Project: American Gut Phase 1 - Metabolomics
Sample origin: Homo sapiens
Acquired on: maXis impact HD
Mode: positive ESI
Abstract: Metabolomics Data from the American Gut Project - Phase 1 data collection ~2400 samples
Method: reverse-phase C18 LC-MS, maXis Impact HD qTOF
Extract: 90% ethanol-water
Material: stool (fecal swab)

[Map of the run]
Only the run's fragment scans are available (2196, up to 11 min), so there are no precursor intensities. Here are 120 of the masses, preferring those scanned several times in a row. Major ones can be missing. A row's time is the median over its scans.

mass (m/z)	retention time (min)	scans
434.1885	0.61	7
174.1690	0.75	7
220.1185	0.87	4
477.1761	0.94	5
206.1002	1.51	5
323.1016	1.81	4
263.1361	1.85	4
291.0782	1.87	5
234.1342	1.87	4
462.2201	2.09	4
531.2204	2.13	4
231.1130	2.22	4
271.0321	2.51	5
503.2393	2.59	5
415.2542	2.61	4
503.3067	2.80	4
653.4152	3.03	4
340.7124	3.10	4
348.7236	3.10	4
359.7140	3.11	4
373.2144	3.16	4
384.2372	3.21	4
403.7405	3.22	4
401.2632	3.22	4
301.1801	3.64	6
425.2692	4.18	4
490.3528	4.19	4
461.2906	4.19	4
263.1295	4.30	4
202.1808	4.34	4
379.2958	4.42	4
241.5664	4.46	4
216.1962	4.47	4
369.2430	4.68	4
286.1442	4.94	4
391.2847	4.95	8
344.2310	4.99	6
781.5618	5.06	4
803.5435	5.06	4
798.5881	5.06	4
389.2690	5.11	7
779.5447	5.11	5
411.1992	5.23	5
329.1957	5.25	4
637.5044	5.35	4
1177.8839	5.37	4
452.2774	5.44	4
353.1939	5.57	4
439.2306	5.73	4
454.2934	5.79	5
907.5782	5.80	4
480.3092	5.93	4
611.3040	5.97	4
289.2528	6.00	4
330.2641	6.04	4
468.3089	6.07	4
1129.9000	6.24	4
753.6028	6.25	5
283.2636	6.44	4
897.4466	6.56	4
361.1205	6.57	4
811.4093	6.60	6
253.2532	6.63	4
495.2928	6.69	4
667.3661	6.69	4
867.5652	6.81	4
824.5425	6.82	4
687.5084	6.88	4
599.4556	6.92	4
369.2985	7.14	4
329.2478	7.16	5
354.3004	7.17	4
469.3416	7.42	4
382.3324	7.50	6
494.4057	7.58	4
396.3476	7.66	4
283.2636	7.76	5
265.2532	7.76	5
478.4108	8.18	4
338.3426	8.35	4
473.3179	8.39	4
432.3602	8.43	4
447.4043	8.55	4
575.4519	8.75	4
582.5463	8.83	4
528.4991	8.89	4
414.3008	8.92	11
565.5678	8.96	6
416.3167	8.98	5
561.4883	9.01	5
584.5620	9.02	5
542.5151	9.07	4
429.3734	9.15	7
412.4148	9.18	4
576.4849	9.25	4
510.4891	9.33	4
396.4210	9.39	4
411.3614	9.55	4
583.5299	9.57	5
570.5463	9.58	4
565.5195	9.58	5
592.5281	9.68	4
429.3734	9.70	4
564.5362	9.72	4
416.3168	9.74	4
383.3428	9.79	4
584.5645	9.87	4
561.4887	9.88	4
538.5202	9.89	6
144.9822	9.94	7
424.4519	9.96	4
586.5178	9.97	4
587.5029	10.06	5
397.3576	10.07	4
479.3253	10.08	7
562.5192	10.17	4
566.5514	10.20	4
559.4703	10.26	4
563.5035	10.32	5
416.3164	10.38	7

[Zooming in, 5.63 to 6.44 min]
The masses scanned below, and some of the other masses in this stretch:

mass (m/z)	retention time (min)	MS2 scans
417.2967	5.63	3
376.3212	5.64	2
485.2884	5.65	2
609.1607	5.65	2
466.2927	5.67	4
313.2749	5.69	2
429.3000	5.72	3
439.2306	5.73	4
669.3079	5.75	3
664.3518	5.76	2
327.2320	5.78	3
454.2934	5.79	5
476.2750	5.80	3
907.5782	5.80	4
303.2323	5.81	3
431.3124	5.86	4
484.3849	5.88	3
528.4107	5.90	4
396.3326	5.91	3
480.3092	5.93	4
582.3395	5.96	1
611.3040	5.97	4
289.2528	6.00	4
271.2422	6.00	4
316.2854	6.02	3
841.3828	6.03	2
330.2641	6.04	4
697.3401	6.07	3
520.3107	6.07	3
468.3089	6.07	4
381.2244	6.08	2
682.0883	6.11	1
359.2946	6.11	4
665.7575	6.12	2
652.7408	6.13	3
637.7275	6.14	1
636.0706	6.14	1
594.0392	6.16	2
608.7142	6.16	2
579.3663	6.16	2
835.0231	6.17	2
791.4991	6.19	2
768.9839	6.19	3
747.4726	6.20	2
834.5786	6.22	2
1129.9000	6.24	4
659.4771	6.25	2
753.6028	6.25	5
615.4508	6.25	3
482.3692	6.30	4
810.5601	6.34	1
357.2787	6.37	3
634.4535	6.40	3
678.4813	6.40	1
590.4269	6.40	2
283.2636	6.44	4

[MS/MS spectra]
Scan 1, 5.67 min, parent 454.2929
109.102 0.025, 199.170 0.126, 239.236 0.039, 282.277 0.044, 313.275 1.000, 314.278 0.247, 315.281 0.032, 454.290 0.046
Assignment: lysophosphatidylethanolamine; LPE 16:0; C21H44NO7P; [M+H]+.
Peak assignments:
m/z 199.170 C12H23O2+
m/z 313.275 C19H37O3+ (loss of C2H8NO4P)

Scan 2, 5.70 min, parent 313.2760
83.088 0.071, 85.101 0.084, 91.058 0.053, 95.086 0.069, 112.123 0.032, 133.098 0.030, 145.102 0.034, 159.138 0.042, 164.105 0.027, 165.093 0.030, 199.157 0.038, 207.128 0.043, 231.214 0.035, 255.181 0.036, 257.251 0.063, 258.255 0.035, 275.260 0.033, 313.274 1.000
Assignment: Fragments with one fitting formula: 159.138 C9H19O2+, 95.086 C7H11+, 85.101 C6H13+.

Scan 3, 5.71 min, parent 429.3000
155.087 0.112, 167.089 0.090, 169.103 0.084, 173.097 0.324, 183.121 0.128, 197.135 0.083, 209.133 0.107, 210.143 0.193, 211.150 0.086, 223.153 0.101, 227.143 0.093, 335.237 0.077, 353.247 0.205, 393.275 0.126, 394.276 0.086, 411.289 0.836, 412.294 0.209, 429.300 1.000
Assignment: Best ion formula, uncertain: C27H41O4+. This scan alone may not settle the call.
Peak assignments:
m/z 173.097 C12H13O+
m/z 209.133 C16H17+
m/z 227.143 C16H19O+
m/z 335.237 C24H31O+
m/z 353.247 C24H33O2+ (loss of C3H8O2)
m/z 411.289 C27H39O3+ (loss of H2O)
m/z 429.300 C27H41O4+ (precursor)

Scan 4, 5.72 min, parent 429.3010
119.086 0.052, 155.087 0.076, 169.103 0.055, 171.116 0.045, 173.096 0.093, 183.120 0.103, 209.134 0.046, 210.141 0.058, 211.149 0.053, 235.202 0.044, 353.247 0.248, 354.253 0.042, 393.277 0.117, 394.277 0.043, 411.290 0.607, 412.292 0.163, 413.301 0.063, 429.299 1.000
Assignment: The ion is C27H41O4+. This scan alone may not settle the call.

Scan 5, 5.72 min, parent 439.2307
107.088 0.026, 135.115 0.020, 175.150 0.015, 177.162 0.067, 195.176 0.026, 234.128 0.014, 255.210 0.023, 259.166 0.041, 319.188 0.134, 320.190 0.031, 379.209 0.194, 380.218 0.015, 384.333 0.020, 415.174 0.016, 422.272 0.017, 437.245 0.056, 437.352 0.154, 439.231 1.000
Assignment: Best ion formula, uncertain: C21H36NaO8+.
Peak assignments:
m/z 195.176 C13H23O+
m/z 319.188 C17H28NaO4+ (loss of C4H8O4)
m/z 379.209 C19H32NaO6+ (loss of C2H4O2)
m/z 439.231 C21H36NaO8+ (precursor)

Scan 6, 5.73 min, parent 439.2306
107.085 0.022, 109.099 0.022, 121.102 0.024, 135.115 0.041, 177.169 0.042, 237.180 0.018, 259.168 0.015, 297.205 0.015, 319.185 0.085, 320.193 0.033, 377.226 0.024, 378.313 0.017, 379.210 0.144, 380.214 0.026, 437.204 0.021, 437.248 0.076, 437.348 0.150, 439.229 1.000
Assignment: Best ion formula, uncertain: C21H36NaO8+.

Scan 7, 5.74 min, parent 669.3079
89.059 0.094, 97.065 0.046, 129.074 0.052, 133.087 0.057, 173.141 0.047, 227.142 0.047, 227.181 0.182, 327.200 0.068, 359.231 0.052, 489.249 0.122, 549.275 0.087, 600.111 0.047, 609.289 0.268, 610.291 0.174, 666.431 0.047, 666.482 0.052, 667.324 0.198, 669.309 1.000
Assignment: The ion is C31H50NaO14+. This scan alone may not settle the call.

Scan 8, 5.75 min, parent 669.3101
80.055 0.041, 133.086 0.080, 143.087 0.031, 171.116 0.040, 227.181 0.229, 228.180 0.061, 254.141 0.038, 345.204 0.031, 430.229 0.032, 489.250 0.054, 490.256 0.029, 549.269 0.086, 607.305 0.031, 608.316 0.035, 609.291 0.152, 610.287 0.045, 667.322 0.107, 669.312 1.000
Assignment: Best ion formula, uncertain: C31H50NaO14+. This scan alone may not settle the call.
Peak assignments:
m/z 133.086 C6H13O3+
m/z 227.181 C17H23+
m/z 345.204 C19H30NaO4+
m/z 490.256 C25H39NaO8+•
m/z 608.316 C30H49NaO11+•
m/z 609.291 C29H46NaO12+ (loss of C2H4O2)
m/z 669.312 C31H50NaO14+ (precursor)

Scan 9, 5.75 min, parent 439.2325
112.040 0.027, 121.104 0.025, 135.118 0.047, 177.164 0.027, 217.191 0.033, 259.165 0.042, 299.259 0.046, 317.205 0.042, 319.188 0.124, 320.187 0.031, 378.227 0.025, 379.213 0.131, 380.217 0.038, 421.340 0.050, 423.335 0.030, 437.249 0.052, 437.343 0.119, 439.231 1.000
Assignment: Best ion formula, uncertain: C21H36NaO8+. This scan alone may not settle the call.

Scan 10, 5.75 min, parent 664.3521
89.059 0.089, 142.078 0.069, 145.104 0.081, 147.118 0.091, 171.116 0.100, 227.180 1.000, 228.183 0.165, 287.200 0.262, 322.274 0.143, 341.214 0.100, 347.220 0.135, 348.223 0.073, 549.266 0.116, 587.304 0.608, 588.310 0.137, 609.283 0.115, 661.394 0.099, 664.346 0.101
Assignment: Best ion formula, uncertain: C31H54NO14+. This ion alone may not settle the call.
Peak assignments:
m/z 147.118 C11H15+
m/z 227.180 C17H23+
m/z 287.200 C19H27O2+
m/z 322.274 C20H36NO2+

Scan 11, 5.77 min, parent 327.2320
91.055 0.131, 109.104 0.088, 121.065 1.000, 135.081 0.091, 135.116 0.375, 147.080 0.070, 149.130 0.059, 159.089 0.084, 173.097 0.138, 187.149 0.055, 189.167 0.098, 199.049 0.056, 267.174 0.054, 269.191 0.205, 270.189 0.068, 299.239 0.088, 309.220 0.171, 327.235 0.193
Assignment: Likely formula C22H30O2 ([M+H]+, ion C22H31O2+). Likely class: Steroids and steroid derivatives.
Peak assignments:
m/z 91.055 C7H7+
m/z 121.065 C8H9O+
m/z 135.081 C9H11O+ (loss of C13H20O)
m/z 147.080 C10H11O+ (loss of C12H20O)
m/z 173.097 C12H13O+ (loss of C10H18O)
m/z 187.149 C14H19+ (loss of C8H12O2)
m/z 267.174 C19H23O+ (loss of C3H8O)
m/z 269.191 C19H25O+ (loss of C3H6O)
m/z 327.235 C22H31O2+ (precursor)
Candidates for C22H30O2 [M+H]+, with the chance of each:
CC(C=O)C1CCC2C3CCC4=CC(=O)C=CC4(C)C3CCC12C: 26%
C=CCOC1CCC2C3CCc4cc(OC)ccc4C3CCC12C: 3%
not listed: 71%

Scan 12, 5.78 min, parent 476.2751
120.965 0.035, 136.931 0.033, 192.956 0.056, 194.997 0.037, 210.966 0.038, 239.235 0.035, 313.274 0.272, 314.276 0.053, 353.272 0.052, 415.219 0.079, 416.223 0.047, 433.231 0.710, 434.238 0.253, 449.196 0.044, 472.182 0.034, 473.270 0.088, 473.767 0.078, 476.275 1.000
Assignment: Appears at about the same time as scan 1, and together they fit one molecule, C21H44NO7P, as [M+H]+ there and [M+Na]+ here. That would make the ion C21H44NNaO7P+.

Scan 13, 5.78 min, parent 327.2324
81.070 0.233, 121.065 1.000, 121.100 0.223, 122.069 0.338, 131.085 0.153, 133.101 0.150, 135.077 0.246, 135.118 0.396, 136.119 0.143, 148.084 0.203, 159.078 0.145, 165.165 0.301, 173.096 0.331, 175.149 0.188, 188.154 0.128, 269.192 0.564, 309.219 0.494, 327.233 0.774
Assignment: Best ion formula, uncertain: C22H31O2+. This scan alone may not settle the call.

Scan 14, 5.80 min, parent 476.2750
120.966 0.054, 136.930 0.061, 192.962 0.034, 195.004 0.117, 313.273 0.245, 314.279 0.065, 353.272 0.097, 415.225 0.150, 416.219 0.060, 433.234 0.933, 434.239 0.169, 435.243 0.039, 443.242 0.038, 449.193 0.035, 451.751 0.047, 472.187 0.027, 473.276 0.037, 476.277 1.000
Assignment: Comes out with scan 1, and together they fit one molecule, C21H44NO7P, as [M+H]+ there and [M+Na]+ here. Tentatively the lipid LPE 16:0 (C21H44NO7P, [M+Na]+). This scan alone may not settle the call.
Peak assignments:
m/z 195.004 C3H9NaO6P+
m/z 415.225 C19H37NaO6P+ (loss of C2H7NO)
m/z 416.219 C18H36NNaO6P+ (loss of C3H8O)
m/z 433.234 C19H39NaO7P+ (loss of C2H5N)
m/z 476.277 C21H44NNaO7P+ (precursor)

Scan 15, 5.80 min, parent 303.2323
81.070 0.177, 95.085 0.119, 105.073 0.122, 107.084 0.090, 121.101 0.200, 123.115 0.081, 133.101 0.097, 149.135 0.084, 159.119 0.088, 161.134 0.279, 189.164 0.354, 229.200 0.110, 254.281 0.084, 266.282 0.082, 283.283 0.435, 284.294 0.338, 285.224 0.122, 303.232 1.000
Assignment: The ion is C20H31O2+. This scan alone may not settle the call.

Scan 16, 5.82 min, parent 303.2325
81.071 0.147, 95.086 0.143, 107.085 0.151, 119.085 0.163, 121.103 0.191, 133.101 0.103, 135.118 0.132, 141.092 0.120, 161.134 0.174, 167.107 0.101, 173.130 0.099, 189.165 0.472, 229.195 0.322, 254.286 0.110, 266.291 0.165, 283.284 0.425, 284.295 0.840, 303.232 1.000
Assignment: The ion is C20H31O2+. This scan alone may not settle the call.

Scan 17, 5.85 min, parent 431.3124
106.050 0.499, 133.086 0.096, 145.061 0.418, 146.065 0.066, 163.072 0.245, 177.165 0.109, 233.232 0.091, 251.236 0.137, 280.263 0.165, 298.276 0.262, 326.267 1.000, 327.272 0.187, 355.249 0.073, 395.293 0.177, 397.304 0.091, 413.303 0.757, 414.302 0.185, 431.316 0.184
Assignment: Likely formula C22H42N2O6 ([M+H]+, ion C22H43N2O6+). Likely class: Carboxylic acids and derivatives.
Peak assignments:
m/z 106.050 C3H8NO3+
m/z 145.061 C5H9N2O3+
m/z 163.072 C5H11N2O4+
m/z 177.165 C13H21+
m/z 280.263 C18H34NO+ (loss of C4H9NO5)
m/z 355.249 C20H35O5+ (loss of C2H8N2O)
m/z 395.293 C22H39N2O4+ (loss of 2 H2O)
m/z 413.303 C22H41N2O5+ (loss of H2O)
m/z 431.316 C22H43N2O6+ (precursor)
Candidates for C22H42N2O6 [M+H]+, with the chance of each:
N-3-hydroxy-13-methyl-hexadecanoyl glycyl-serine, CC(C)CCCCCCCCCCCC(O)CC(=O)NCC(=O)NC(CO)C(=O)O: 46%
CCCCCCCCCCCCCCC(O)CC(=O)NCC(=O)NC(CO)C(=O)O (in silico): 4%
not listed: 50%

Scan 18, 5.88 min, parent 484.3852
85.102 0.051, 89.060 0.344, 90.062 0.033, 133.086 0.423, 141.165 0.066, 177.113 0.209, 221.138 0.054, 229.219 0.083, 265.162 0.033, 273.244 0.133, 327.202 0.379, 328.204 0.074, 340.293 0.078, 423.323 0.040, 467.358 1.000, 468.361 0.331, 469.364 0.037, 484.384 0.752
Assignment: Tentatively CCCCCCCCCCOCCOCCOCCOCCOCCOCCOCCO or a related isomer (C24H50O8, [M+NH4]+). Likely class: Organooxygen compounds.
Peak assignments:
m/z 85.102 C6H13+
m/z 89.060 C4H9O2+
m/z 133.086 C6H13O3+
m/z 141.165 C10H21+
m/z 177.113 C8H17O4+
m/z 221.138 C10H21O5+
m/z 327.202 C14H31O8+ (loss of C10H23N)
m/z 467.358 C24H51O8+ (loss of NH3)
m/z 484.384 C24H54NO8+ (precursor)

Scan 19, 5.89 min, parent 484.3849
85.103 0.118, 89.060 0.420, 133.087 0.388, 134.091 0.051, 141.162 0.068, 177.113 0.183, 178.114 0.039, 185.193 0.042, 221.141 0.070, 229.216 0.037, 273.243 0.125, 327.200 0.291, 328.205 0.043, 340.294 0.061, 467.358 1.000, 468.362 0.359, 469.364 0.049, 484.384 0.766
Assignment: Best ion formula, uncertain: C24H54NO8+. This scan alone may not settle the call.
Peak assignments:
m/z 89.060 C4H9O2+
m/z 133.087 C6H13O3+
m/z 177.113 C8H17O4+
m/z 467.358 C24H51O8+ (loss of NH3)
m/z 484.384 C24H54NO8+ (precursor)
Candidates for C24H50O8 [M+NH4]+, with the chance of each:
CCCCCCCCCCOCCOCCOCCOCCOCCOCCOCCO: 27%
CCCCCCCCCCC(O)COCCOCCOCCOCCOCCOCCO: 4%
not listed: 69%

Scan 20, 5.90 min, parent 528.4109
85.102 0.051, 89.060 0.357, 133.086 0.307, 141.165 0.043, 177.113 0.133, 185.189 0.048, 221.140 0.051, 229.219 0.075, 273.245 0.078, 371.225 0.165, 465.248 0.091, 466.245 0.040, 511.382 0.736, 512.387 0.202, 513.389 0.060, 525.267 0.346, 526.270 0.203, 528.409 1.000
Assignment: Best ion formula, uncertain: C26H58NO9+. This scan alone may not settle the call.

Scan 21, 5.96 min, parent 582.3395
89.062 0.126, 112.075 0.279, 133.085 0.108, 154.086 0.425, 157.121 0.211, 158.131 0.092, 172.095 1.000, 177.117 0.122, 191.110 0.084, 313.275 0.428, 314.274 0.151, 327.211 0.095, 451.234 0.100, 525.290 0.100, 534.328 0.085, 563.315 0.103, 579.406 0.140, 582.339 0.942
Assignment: The ion is C27H53NO10P+. This scan alone may not settle the call.

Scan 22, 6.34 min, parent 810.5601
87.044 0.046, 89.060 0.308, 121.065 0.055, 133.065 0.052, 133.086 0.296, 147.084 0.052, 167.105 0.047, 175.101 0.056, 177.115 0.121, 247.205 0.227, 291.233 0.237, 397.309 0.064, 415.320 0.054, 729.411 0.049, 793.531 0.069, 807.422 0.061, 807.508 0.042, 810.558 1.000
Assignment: The ion is C41H80NO14+.
Peak assignments:
m/z 87.044 C4H7O2+
m/z 89.060 C4H9O2+
m/z 121.065 C8H9O+
m/z 133.065 C9H9O+
m/z 133.086 C6H13O3+
m/z 177.115 C11H15NO+•
m/z 247.205 C17H27O+
m/z 291.233 C19H31O2+
m/z 397.309 C27H41O2+
m/z 415.320 C27H43O3+
m/z 793.531 C41H77O14+ (loss of NH3)
m/z 810.558 C41H80NO14+ (precursor)

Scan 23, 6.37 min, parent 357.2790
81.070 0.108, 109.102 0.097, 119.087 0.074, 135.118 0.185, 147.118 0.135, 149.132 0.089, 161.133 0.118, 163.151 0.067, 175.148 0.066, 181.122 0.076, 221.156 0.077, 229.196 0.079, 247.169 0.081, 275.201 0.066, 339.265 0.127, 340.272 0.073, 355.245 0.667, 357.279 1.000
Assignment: The ion is C24H37O2+.

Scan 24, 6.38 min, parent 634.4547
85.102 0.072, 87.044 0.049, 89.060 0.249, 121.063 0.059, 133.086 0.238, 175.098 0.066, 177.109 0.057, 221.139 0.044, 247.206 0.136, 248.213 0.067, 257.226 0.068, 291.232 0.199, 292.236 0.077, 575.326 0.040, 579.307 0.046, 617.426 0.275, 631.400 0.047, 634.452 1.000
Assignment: Tentatively Nonoxynol-9, CCCCCCCCCc1ccc(OCCOCCOCCOCCOCCOCCOCCOCCOCCO)cc1 (C33H60O10, [M+NH4]+). Likely class: Phenol ethers.
Peak assignments:
m/z 85.102 C6H13+
m/z 87.044 C4H7O2+
m/z 89.060 C4H9O2+
m/z 133.086 C6H13O3+
m/z 221.139 C10H21O5+
m/z 247.206 C17H27O+
m/z 257.226 C19H29+
m/z 291.232 C19H31O2+
m/z 617.426 C33H61O10+ (loss of NH3)
m/z 634.452 C33H64NO10+ (precursor)
Candidates for C33H60O10 [M+NH4]+, with the chance of each:
Nonoxynol-9, CCCCCCCCCc1ccc(OCCOCCOCCOCCOCCOCCOCCOCCOCCO)cc1: 62%
CCCCCCC(C)(C)c1ccc(OCCOCCOCCOCCOCCOCCOCCOCCOCCO)cc1: 7%
CCC(C)CCC(CC)c1ccc(OCCOCCOCCOCCOCCOCCOCCOCCOCCO)cc1: 6%
CCC(C)CC(C)(CC)c1ccc(OCCOCCOCCOCCOCCOCCOCCOCCOCCO)cc1: 4%
not listed: 21%

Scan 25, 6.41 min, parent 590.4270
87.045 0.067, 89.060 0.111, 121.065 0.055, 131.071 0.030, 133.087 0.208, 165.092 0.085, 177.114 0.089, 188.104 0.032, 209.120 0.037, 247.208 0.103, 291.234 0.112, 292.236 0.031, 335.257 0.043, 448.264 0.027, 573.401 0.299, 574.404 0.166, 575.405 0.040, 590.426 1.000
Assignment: Likely formula C31H56O9 ([M+NH4]+, ion C31H60NO9+).
Peak assignments:
m/z 87.045 C4H7O2+
m/z 121.065 C8H9O+
m/z 131.071 C6H11O3+
m/z 165.092 C10H13O2+
m/z 209.120 C15H15N+•
m/z 291.234 C19H31O2+
m/z 573.401 C31H57O9+ (loss of NH3)
m/z 590.426 C31H60NO9+ (precursor)
Candidates for C31H56O9 [M+NH4]+, with the chance of each:
CCCCCCC(C)(C)c1ccc(OCCOCCOCCOCCOCCOCCOCCOCCO)cc1: 19%
CCCCCCCCCc1ccc(OCCOCCOCCOCCOCCOCCOCCOCCO)cc1: 18%
not listed: 63%

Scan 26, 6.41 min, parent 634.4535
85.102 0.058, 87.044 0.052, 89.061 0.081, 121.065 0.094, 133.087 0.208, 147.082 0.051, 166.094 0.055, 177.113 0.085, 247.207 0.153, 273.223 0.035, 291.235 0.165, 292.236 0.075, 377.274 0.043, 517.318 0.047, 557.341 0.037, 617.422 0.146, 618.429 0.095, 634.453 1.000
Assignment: Tentatively Nonoxynol-9, CCCCCCCCCc1ccc(OCCOCCOCCOCCOCCOCCOCCOCCOCCO)cc1 (C33H60O10, [M+NH4]+).

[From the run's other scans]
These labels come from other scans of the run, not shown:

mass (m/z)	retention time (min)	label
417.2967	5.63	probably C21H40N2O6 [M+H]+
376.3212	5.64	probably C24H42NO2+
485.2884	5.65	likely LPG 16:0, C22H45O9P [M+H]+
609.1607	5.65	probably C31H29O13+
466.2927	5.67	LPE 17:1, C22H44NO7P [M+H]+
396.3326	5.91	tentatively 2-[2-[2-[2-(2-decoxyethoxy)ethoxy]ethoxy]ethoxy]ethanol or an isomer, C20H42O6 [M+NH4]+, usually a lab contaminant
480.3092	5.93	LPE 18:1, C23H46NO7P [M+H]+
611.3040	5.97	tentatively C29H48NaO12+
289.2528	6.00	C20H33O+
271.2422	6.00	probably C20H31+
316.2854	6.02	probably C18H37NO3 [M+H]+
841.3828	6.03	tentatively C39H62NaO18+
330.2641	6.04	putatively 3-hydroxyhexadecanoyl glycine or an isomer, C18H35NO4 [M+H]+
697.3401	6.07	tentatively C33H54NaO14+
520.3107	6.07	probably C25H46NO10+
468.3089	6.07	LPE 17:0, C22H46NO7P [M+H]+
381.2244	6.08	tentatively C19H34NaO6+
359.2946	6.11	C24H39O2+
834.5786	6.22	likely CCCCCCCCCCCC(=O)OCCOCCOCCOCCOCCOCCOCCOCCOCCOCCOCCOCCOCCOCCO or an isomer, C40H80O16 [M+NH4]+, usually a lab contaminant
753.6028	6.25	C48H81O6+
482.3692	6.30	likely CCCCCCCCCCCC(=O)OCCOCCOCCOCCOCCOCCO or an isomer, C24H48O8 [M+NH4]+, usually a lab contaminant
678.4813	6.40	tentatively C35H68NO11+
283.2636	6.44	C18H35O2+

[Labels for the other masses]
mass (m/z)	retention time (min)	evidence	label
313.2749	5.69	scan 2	unknown
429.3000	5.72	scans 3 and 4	tentatively C27H41O4+
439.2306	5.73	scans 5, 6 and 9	tentatively C21H36NaO8+
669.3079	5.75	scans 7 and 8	probably C31H50NaO14+
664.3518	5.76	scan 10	tentatively C31H54NO14+
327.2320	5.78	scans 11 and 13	probably C22H30O2 [M+H]+
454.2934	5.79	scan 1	LPE 16:0, C21H44NO7P [M+H]+
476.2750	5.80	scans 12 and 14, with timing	probably [M+Na]+ of the molecule that gives 454.2934 (LPE 16:0)
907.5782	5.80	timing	probably [2M+H]+ of the molecule that gives 454.2934 (LPE 16:0)
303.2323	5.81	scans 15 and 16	probably C20H31O2+
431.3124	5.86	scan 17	probably C22H42N2O6 [M+H]+
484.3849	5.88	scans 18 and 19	tentatively CCCCCCCCCCOCCOCCOCCOCCOCCOCCOCCO or an isomer, C24H50O8 [M+NH4]+, usually a lab contaminant
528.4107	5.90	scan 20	tentatively C26H58NO9+
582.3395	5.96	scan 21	probably C27H53NO10P+
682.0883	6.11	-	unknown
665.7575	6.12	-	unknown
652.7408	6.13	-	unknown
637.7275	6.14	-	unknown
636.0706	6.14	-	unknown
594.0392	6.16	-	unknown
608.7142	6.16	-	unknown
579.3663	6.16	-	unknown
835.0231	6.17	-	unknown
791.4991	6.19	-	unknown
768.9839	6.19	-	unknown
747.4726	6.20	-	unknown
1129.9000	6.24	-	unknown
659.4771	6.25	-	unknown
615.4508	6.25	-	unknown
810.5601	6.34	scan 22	C41H80NO14+
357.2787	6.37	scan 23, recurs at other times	probably C24H37O2+ (perhaps background, or a peak's tail)
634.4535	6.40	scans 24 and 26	tentatively Nonoxynol-9, C33H60O10 [M+NH4]+, usually a lab contaminant
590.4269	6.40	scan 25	probably C31H56O9 [M+NH4]+

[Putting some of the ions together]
- At 5.79 min, 3 masses probably come from one molecule, LPE 16:0 (C21H44NO7P): 454.2934 [M+H]+, 476.2750 [M+Na]+ and 907.5782 [2M+H]+.